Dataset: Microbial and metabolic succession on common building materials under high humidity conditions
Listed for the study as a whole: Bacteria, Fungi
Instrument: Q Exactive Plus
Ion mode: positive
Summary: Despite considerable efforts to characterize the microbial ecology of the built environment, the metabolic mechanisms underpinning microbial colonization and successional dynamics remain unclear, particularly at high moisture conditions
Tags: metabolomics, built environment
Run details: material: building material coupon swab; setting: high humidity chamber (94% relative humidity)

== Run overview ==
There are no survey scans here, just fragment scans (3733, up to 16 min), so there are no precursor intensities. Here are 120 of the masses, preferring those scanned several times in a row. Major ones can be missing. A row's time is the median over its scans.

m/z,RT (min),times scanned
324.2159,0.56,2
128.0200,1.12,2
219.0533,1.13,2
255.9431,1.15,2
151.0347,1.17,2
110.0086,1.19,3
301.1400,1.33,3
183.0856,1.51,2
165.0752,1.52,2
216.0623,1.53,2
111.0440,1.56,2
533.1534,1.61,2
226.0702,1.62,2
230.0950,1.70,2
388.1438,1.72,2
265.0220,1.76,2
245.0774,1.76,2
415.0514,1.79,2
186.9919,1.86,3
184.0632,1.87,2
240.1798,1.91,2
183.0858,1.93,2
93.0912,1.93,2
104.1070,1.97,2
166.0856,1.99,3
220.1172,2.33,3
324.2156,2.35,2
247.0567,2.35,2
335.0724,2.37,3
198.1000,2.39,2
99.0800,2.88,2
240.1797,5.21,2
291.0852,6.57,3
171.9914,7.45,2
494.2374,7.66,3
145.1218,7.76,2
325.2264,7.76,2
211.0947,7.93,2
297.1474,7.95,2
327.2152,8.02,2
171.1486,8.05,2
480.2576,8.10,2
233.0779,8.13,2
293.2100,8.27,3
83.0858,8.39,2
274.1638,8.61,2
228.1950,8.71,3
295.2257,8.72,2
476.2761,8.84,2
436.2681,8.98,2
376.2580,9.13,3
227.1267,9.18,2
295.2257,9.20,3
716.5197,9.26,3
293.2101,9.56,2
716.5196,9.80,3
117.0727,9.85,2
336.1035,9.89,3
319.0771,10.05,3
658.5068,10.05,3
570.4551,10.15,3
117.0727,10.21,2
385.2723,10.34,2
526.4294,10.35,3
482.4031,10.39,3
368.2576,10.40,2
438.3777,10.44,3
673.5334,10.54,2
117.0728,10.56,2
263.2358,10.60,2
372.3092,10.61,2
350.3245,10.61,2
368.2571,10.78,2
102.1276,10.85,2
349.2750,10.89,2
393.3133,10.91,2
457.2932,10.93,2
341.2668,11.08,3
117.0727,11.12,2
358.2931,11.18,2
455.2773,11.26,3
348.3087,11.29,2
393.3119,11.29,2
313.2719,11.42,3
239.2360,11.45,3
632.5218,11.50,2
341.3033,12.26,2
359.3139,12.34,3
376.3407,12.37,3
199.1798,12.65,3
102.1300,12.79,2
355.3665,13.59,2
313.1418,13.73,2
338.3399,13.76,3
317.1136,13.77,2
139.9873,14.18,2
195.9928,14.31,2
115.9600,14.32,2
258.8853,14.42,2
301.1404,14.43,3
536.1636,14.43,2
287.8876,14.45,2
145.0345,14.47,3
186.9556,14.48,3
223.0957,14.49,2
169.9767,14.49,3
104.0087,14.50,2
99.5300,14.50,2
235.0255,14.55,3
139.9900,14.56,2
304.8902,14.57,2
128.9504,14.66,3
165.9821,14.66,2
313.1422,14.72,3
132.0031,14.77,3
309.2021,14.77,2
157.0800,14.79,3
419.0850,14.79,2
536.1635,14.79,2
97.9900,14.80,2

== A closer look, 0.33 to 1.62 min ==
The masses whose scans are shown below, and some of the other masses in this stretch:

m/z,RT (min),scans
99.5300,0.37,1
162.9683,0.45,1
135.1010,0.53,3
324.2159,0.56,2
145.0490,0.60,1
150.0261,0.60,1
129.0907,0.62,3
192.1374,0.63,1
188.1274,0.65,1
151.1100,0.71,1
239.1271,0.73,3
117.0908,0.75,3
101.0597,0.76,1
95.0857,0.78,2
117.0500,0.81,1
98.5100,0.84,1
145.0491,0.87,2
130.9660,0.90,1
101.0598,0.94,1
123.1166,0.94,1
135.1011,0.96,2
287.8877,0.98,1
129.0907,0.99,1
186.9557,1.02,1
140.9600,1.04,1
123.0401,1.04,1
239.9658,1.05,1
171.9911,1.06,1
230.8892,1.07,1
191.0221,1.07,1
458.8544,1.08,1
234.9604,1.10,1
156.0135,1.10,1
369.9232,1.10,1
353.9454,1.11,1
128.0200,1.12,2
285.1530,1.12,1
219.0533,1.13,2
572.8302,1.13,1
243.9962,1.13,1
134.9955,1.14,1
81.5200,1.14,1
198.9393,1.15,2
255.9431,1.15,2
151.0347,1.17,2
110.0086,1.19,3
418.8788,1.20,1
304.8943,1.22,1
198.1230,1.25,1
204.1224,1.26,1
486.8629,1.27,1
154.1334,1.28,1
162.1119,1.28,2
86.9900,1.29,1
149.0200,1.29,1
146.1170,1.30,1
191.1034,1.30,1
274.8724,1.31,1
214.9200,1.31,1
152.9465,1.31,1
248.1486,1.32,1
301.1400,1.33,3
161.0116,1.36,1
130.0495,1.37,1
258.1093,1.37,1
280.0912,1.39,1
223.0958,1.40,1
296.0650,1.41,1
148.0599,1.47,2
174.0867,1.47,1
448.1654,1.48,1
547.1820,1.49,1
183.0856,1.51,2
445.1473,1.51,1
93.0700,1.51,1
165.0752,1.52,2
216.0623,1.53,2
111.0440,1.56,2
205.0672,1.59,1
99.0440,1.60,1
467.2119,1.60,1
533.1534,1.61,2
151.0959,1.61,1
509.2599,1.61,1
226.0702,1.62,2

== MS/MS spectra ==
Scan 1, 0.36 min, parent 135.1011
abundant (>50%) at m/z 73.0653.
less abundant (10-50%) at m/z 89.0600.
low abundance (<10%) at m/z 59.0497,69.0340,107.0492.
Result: The ion is C6H15O3+. Likely class: Organooxygen compounds.
Fragment ions: 59.0497 = C3H7O+; 69.0340 = C4H5O+; 73.0653 = C4H9O+; 89.0600 = C4H9O2+

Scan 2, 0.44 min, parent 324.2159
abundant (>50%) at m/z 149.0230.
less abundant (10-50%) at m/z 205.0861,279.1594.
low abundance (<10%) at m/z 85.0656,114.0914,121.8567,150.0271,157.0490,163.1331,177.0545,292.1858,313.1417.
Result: C18H30NO4+; most likely C18H26O4 as [M+NH4]+. No structure assigned. Likely class: Benzene and substituted derivatives.
Fragment ions: 149.0230 = C8H5O3+; 157.0490 = C7H9O4+; 163.1331 = C8H19O3+; 177.0545 = C10H9O3+; 279.1594 = C16H23O4+

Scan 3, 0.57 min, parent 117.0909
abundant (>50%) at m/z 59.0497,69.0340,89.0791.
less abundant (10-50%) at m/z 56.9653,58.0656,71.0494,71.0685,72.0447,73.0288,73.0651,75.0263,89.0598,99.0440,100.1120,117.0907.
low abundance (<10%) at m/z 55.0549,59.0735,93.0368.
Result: The ion is C6H13O2+.
Fragment ions: 55.0549 = C4H7+; 59.0497 = C3H7O+; 69.0340 = C4H5O+; 71.0494 = C4H7O+; 73.0288 = C3H5O2+; 73.0651 = C4H9O+; 89.0598 = C4H9O2+; 117.0907 = precursor

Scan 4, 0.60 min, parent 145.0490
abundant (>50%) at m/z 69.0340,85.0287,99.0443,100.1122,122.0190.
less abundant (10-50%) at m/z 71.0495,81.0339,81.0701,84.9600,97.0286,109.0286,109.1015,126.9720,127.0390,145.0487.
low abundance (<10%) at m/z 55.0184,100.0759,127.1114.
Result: The ion is C6H9O4+.
Fragment ions: 55.0184 = C3H3O+; 69.0340 = C4H5O+; 71.0495 = C4H7O+; 81.0339 = C5H5O+; 85.0287 = C4H5O2+; 97.0286 = C5H5O2+; 99.0443 = C5H7O2+; 109.0286 = C6H5O2+; 127.0390 = C6H7O3+; 145.0487 = precursor

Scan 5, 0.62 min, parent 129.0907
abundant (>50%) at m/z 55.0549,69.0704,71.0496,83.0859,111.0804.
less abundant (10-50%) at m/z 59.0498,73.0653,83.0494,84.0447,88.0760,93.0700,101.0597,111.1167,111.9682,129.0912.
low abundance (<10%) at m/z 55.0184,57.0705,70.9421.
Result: C7H13O2+; most likely C7H12O2 as [M+H]+. No structure assigned.
Fragment ions: 55.0184 = C3H3O+; 55.0549 = C4H7+; 57.0705 = C4H9+; 59.0498 = C3H7O+; 69.0704 = C5H9+; 71.0496 = C4H7O+; 73.0653 = C4H9O+; 83.0494 = C5H7O+; 83.0859 = C6H11+; 93.0700 = C7H9+; 101.0597 = C5H9O2+; 111.0804 = C7H11O+; 129.0912 = precursor

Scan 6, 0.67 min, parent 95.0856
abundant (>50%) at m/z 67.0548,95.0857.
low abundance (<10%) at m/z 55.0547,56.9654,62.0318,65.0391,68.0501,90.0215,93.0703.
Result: The ion is C7H11+. Possibly formed in the source.
Fragment ions: 55.0547 = C4H7+; 65.0391 = C5H5+; 67.0548 = C5H7+; 95.0857 = precursor

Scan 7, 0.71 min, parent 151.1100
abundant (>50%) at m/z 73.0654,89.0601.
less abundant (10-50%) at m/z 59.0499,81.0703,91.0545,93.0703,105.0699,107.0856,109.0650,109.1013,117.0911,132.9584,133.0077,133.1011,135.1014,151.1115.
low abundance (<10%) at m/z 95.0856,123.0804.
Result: The ion is C10H15O+.
Fragment ions: 59.0499 = C3H7O+; 73.0654 = C4H9O+; 81.0703 = C6H9+; 91.0545 = C7H7+; 93.0703 = C7H9+; 95.0856 = C7H11+; 105.0699 = C8H9+; 107.0856 = C8H11+; 109.0650 = C7H9O+; 109.1013 = C8H13+; 123.0804 = C8H11O+; 133.1011 = C10H13+; 151.1115 = precursor

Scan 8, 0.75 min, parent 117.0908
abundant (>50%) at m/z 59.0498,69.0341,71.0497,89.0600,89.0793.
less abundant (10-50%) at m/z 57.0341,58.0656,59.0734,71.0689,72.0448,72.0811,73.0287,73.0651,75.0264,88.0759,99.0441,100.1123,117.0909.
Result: The ion is C6H13O2+.
Fragment ions: 57.0341 = C3H5O+; 59.0498 = C3H7O+; 69.0341 = C4H5O+; 71.0497 = C4H7O+; 73.0287 = C3H5O2+; 73.0651 = C4H9O+; 89.0600 = C4H9O2+; 117.0909 = precursor

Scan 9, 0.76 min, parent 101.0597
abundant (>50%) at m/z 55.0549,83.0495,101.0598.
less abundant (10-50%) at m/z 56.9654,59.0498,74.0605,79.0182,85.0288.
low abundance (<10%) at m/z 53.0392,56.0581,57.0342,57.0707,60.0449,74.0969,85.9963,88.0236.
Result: The ion is C5H9O2+. Possibly formed in the source.
Fragment ions: 53.0392 = C4H5+; 55.0549 = C4H7+; 57.0342 = C3H5O+; 57.0707 = C4H9+; 59.0498 = C3H7O+; 83.0495 = C5H7O+; 85.0288 = C4H5O2+; 101.0598 = precursor

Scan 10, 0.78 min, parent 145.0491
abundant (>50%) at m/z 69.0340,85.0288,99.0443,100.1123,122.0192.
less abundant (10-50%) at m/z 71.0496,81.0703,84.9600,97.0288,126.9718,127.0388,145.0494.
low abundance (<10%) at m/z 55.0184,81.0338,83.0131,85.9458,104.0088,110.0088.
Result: The ion is C6H9O4+.
Fragment ions: 55.0184 = C3H3O+; 69.0340 = C4H5O+; 71.0496 = C4H7O+; 81.0338 = C5H5O+; 83.0131 = C4H3O2+; 85.0288 = C4H5O2+; 97.0288 = C5H5O2+; 99.0443 = C5H7O2+; 127.0388 = C6H7O3+; 145.0494 = precursor

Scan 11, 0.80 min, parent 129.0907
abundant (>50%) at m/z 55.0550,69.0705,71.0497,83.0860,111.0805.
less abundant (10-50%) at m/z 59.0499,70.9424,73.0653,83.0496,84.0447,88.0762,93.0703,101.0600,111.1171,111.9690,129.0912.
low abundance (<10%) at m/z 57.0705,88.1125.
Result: C7H13O2+; most likely C7H12O2 as [M+H]+. No structure assigned.
Fragment ions: 55.0550 = C4H7+; 57.0705 = C4H9+; 59.0499 = C3H7O+; 69.0705 = C5H9+; 71.0497 = C4H7O+; 73.0653 = C4H9O+; 83.0496 = C5H7O+; 83.0860 = C6H11+; 93.0703 = C7H9+; 101.0600 = C5H9O2+; 111.0805 = C7H11O+; 129.0912 = precursor

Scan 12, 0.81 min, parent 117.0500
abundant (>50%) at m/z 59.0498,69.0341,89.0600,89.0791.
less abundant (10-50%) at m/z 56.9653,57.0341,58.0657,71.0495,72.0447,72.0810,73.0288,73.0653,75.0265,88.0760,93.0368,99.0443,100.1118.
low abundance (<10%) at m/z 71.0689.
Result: Small ions: 58.0657 C3H8N+. No confident formula. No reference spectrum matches.

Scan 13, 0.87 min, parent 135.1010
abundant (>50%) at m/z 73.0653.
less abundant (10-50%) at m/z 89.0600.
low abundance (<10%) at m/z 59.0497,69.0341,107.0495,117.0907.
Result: The ion is C6H15O3+. Likely class: Organooxygen compounds.
Fragment ions: 59.0497 = C3H7O+; 69.0341 = C4H5O+; 73.0653 = C4H9O+; 89.0600 = C4H9O2+

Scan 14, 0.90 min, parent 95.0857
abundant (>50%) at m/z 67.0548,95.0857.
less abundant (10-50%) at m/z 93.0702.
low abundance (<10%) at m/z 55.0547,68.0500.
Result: The ion is C7H11+.
Fragment ions: 55.0547 = C4H7+; 67.0548 = C5H7+; 95.0857 = precursor

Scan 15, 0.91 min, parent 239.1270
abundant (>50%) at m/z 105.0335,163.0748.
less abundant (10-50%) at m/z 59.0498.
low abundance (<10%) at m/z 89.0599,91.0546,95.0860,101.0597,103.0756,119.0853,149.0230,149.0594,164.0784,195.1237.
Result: C13H19O4+; most likely C13H18O4 as [M+H]+. No structure assigned.
Fragment ions: 59.0498 = C3H7O+; 89.0599 = C4H9O2+; 91.0546 = C7H7+; 103.0756 = C5H11O2+; 105.0335 = C7H5O+; 119.0853 = C9H11+; 149.0594 = C9H9O2+; 163.0748 = C10H11O2+
Candidates for C13H18O4 [M+H]+, with the chance of each: 0.14 2-[2-(2-methoxyethoxy)ethoxy]-1-phenylethanone, COCCOCCOCC(=O)c1ccccc1; 0.09 1-(2-hydroxypropoxy)propan-2-yl benzoate, CC(O)COCC(C)OC(=O)c1ccccc1; 0.77 none of these

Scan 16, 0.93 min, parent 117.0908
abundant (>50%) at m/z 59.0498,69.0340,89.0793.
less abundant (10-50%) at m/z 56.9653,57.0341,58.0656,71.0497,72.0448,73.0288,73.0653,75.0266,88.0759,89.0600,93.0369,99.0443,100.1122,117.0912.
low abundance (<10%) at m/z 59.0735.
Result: The ion is C6H13O2+.
Fragment ions: 57.0341 = C3H5O+; 59.0498 = C3H7O+; 69.0340 = C4H5O+; 71.0497 = C4H7O+; 73.0288 = C3H5O2+; 73.0653 = C4H9O+; 89.0600 = C4H9O2+; 117.0912 = precursor

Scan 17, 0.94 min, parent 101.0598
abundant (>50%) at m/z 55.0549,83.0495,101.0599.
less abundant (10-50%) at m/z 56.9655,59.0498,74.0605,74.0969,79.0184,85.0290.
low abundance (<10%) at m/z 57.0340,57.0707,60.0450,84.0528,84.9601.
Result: C5H9O2+; most likely C5H8O2 as [M+H]+. No structure assigned.
Fragment ions: 55.0549 = C4H7+; 59.0498 = C3H7O+; 83.0495 = C5H7O+; 85.0290 = C4H5O2+; 101.0599 = precursor
Candidates for C5H8O2 [M+H]+, with the chance of each: 0.35 Acetylacetone, CC(=O)CC(C)=O; 0.10 4-Oxopentanal, CC(=O)CCC=O; 0.09 Glutaraldehyde, O=CCCCC=O; 0.46 none of these

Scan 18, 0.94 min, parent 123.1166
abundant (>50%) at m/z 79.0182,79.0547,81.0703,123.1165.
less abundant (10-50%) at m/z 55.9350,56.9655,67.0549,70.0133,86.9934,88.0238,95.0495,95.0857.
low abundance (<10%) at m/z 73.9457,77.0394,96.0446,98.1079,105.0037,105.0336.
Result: The ion is C9H15+. Possibly formed in the source.
Fragment ions: 67.0549 = C5H7+; 79.0547 = C6H7+; 81.0703 = C6H9+; 95.0857 = C7H11+; 123.1165 = precursor

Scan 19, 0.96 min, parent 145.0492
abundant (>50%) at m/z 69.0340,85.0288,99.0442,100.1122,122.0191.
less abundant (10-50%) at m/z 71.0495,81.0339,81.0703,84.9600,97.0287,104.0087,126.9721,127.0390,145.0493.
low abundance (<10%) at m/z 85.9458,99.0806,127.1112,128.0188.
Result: The ion is C6H9O4+.
Fragment ions: 69.0340 = C4H5O+; 71.0495 = C4H7O+; 81.0339 = C5H5O+; 85.0288 = C4H5O2+; 97.0287 = C5H5O2+; 99.0442 = C5H7O2+; 127.0390 = C6H7O3+; 145.0493 = precursor

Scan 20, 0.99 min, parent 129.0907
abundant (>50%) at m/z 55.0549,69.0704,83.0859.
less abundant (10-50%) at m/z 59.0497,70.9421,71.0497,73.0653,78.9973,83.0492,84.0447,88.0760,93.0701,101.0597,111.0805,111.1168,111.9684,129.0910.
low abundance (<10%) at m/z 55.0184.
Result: C7H13O2+; most likely C7H12O2 as [M+H]+. No structure assigned.
Fragment ions: 55.0184 = C3H3O+; 55.0549 = C4H7+; 59.0497 = C3H7O+; 69.0704 = C5H9+; 71.0497 = C4H7O+; 73.0653 = C4H9O+; 83.0492 = C5H7O+; 83.0859 = C6H11+; 93.0701 = C7H9+; 101.0597 = C5H9O2+; 111.0805 = C7H11O+; 129.0910 = precursor

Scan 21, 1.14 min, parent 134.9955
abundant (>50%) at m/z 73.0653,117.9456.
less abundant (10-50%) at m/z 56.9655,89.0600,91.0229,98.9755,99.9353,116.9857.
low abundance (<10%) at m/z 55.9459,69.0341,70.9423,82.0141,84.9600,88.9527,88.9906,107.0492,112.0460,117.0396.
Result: Neutral losses: H2O to 116.9857, 2 H2O to 98.9755. No confident formula. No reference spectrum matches.

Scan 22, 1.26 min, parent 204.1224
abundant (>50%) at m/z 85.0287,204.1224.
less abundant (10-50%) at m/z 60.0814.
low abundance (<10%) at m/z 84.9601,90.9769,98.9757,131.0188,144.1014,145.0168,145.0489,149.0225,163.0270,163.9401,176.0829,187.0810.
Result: The ion is C9H18NO4+. Likely class: Fatty Acyls.
Fragment ions: 60.0814 = C3H10N+; 85.0287 = C4H5O2+; 144.1014 = C7H14NO2+; 145.0489 = C6H9O4+; 204.1224 = precursor

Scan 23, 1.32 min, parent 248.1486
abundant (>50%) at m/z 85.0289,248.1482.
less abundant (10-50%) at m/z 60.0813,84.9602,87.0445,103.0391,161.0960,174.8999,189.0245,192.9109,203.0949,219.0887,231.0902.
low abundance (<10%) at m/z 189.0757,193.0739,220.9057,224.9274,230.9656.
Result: CAR 4:0;O, C11H21NO5, [M+H]+; acylcarnitine by its class-specific fragments. Only the carbons, unsaturation and extra oxygens of the chain are known.
Fragment ions: 60.0813 = C3H10N+; 85.0289 = C4H5O2+; 87.0445 = C4H7O2+; 103.0391 = C4H7O3+; 189.0757 = C8H13O5+; 248.1482 = precursor

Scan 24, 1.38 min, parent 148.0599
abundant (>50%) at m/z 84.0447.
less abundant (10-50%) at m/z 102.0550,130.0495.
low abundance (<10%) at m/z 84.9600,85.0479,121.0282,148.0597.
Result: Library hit: glutamic acid; C5H9NO4; [M+H]+; NC(CCC(=O)O)C(=O)O. Stereochemistry is not determined. Compound class: Organic acids and derivatives / Carboxylic acids and derivatives.
Fragment ions: 84.0447 = C4H6NO+; 102.0550 = C4H8NO2+; 130.0495 = C5H8NO3+; 148.0597 = precursor

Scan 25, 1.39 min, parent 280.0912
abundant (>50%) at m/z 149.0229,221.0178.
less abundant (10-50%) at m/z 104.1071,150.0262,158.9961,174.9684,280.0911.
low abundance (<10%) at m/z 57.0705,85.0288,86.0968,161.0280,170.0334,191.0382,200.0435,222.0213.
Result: Likely Glycero-3-phosphocholine, C[N+](C)(C)CCOP(=O)([O-])OCC(O)CO (C8H20NO6P, [M+Na]+).

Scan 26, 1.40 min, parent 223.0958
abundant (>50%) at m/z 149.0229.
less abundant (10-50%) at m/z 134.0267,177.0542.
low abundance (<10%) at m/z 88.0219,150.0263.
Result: Likely Diethyl phthalate, CCOC(=O)c1ccccc1C(=O)OCC (C12H14O4, [M+H]+). Likely class: Benzene and substituted derivatives.
Fragment ions: 149.0229 = C8H5O3+; 177.0542 = C10H9O3+
Candidates for C12H14O4 [M+H]+, with the chance of each: 0.78 Diethyl phthalate, CCOC(=O)c1ccccc1C(=O)OCC; 0.22 none of these

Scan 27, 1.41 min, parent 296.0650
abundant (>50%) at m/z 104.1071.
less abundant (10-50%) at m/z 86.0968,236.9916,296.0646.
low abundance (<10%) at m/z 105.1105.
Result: Elutes with scan 25, and together they fit one molecule, C8H20NO6P, as [M+Na]+ there and [M+K]+ here. Best structure, with high confidence: Glycero-3-phosphocholine, C[N+](C)(C)CCOP(=O)([O-])OCC(O)CO (C8H20NO6P, [M+K]+). Likely class: Glycerophospholipids.
Fragment ions: 86.0968 = C5H12N+; 104.1071 = C5H14NO+ choline; 236.9916 = C5H11KO6P+ (*CCOP(=O)([O-])OCC(O)CO); 296.0646 = precursor
Candidates for C8H20NO6P [M+K]+, with the chance of each: 0.95 Glycero-3-phosphocholine, C[N+](C)(C)CCOP(=O)([O-])OCC(O)CO; 0.05 none of these

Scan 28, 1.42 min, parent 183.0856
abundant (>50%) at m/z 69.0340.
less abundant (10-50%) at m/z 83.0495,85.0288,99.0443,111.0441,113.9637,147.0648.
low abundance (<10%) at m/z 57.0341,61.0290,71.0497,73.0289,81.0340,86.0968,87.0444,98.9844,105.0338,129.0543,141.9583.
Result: [M+H]+ of C6H14O6. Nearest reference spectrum Mannitol, OCC(O)C(O)C(O)C(O)CO; the fit is partial, so an isomer is as likely. A positional isomer or stereoisomer could give the same spectrum. Compound class: Organic oxygen compounds > Organooxygen compounds.
Fragment ions: 57.0341 = C3H5O+; 61.0290 = C2H5O2+; 69.0340 = C4H5O+; 83.0495 = C5H7O+; 85.0288 = C4H5O2+; 87.0444 = C4H7O2+; 99.0443 = C5H7O2+; 111.0441 = C6H7O2+; 129.0543 = C6H9O3+; 147.0648 = C6H11O4+

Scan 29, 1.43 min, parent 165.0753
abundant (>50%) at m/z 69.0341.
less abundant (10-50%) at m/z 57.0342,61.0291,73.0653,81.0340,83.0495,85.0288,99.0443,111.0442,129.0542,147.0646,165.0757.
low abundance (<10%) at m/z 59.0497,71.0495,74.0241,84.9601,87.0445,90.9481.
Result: Elutes with scan 28, and together they fit one molecule, C6H14O6, as [M+H]+ there and [M+H-H2O]+ here. So this ion is probably C6H13O5+.
Fragment ions: 57.0342 = C3H5O+; 59.0497 = C3H7O+; 61.0291 = C2H5O2+; 69.0341 = C4H5O+; 71.0495 = C4H7O+; 73.0653 = C4H9O+; 81.0340 = C5H5O+; 83.0495 = C5H7O+; 85.0288 = C4H5O2+; 87.0445 = C4H7O2+; 99.0443 = C5H7O2+; 111.0442 = C6H7O2+; 129.0542 = C6H9O3+; 147.0646 = C6H11O4+; 165.0757 = precursor

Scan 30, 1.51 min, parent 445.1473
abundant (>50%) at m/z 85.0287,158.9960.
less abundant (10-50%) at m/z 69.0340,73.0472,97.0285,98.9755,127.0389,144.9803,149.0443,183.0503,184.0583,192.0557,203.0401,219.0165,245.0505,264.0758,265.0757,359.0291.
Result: Small ions: 127.0389 C6H7O3+, 97.0285 C5H5O2+, 85.0287 C4H5O2+, 69.0340 C4H5O+. No confident formula. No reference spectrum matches.

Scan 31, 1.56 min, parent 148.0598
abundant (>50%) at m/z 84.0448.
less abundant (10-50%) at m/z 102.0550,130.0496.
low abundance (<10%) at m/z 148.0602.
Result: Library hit: glutamic acid; C5H9NO4; [M+H]+; NC(CCC(=O)O)C(=O)O. Isomers are not excluded. (Carboxylic acids and derivatives).
Fragment ions: 84.0448 = C4H6NO+; 102.0550 = C4H8NO2+; 130.0496 = C5H8NO3+; 148.0602 = precursor

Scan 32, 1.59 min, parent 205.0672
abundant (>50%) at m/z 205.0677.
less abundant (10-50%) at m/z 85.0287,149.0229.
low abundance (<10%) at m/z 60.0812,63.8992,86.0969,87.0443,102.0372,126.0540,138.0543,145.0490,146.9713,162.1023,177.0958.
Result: Elutes with scan 28, and the two masses fit one molecule, C6H14O6, as [M+H]+ there and [M+Na]+ here. [M+Na]+ of C6H14O6; probably Mannitol, OCC(O)C(O)C(O)C(O)CO or a near isomer.
Fragment ions: 85.0287 = C4H5O2+; 87.0443 = C4H7O2+; 145.0490 = C6H9O4+; 205.0677 = precursor

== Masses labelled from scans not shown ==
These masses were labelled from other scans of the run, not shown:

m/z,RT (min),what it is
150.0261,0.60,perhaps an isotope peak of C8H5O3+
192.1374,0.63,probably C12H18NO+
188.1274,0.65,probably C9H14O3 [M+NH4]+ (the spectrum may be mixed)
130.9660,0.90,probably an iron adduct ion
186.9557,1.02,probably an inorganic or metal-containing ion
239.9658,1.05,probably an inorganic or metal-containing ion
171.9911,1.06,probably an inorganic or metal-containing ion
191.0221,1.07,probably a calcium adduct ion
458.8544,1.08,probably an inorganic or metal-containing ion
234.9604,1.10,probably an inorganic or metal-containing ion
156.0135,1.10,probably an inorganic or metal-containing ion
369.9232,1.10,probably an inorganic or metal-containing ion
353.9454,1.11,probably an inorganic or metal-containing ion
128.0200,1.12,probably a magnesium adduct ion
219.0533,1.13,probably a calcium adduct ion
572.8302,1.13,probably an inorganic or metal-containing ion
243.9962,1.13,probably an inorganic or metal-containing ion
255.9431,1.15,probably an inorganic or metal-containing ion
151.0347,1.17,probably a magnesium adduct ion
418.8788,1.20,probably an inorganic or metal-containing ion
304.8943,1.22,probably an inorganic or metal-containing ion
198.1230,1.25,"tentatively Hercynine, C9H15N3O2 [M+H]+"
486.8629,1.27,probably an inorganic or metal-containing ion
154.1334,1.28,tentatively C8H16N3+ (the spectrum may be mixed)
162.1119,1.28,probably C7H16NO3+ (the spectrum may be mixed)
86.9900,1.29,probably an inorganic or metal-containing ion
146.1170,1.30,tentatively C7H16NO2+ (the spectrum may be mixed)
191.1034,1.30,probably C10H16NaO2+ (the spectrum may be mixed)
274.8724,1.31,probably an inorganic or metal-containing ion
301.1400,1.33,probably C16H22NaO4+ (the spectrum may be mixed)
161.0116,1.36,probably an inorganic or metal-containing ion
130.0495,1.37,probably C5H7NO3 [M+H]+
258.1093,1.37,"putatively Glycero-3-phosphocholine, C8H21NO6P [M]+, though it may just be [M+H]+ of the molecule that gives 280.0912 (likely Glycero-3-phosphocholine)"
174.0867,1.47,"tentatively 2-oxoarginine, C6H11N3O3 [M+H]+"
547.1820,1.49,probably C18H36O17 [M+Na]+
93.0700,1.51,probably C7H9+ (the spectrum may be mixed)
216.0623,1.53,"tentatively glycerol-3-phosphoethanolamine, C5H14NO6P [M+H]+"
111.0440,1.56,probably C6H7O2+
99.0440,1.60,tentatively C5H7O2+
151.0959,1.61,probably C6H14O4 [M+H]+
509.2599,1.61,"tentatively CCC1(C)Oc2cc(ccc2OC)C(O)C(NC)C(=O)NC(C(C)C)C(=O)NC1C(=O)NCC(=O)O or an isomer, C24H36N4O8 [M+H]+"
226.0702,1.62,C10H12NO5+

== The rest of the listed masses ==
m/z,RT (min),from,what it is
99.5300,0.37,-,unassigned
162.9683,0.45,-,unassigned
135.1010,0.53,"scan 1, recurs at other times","C6H15O3+ (perhaps background, or a peak's tail)"
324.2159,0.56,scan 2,probably C18H26O4 [M+NH4]+
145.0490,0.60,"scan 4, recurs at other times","C6H9O4+ (perhaps background, or a peak's tail)"
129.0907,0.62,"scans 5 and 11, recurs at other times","probably C7H12O2 [M+H]+ (perhaps background, or a peak's tail)"
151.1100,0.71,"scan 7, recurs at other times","C10H15O+ (perhaps background, or a peak's tail)"
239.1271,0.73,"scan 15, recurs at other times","probably C13H18O4 [M+H]+ (perhaps background, or a peak's tail)"
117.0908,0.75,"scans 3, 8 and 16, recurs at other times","C6H13O2+ (perhaps background, or a peak's tail)"
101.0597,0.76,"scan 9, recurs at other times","C5H9O2+ (perhaps background, or a peak's tail)"
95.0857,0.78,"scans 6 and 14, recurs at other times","C7H11+ (perhaps background, or a peak's tail)"
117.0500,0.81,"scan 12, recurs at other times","unassigned (perhaps background, or a peak's tail)"
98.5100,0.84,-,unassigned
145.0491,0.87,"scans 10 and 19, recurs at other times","C6H9O4+ (perhaps background, or a peak's tail)"
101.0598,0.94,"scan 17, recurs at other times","probably C5H8O2 [M+H]+ (perhaps background, or a peak's tail)"
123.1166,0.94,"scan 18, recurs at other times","probably C9H15+ (perhaps background, or a peak's tail)"
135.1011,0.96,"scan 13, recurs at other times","C6H15O3+ (perhaps background, or a peak's tail)"
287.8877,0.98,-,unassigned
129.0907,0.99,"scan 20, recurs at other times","probably C7H12O2 [M+H]+ (perhaps background, or a peak's tail)"
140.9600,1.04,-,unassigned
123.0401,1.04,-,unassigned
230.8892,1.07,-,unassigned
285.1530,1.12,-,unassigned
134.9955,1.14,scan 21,unassigned
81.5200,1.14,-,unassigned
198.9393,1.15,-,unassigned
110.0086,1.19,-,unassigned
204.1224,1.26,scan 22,C9H18NO4+
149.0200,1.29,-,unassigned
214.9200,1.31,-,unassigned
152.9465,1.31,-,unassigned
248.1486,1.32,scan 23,"CAR 4:0;O, C11H21NO5 [M+H]+"
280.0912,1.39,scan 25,"likely Glycero-3-phosphocholine, C8H20NO6P [M+Na]+"
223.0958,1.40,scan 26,"likely Diethyl phthalate, C12H14O4 [M+H]+, usually a lab contaminant"
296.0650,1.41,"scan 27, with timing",probably [M+K]+ of the molecule that gives 280.0912 (likely Glycero-3-phosphocholine)
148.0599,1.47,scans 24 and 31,"putatively glutamic acid, C5H9NO4 [M+H]+"
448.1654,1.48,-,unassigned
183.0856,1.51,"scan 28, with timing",probably [M+H]+ of the molecule that gives 205.0672 (likely Mannitol or an isomer)
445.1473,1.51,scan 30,unassigned
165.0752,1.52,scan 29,C6H13O5+
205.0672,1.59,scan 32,"likely Mannitol or an isomer, C6H14O6 [M+Na]+"
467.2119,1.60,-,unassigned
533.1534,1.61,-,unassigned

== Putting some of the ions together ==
- At 1.39 min, 2 masses probably come from one molecule, likely Glycero-3-phosphocholine (C8H20NO6P): 280.0912 [M+Na]+ and 296.0650 [M+K]+.
- At 1.59 min, 2 masses probably come from one molecule, likely Mannitol or an isomer (C6H14O6): 205.0672 [M+Na]+ and 183.0856 [M+H]+.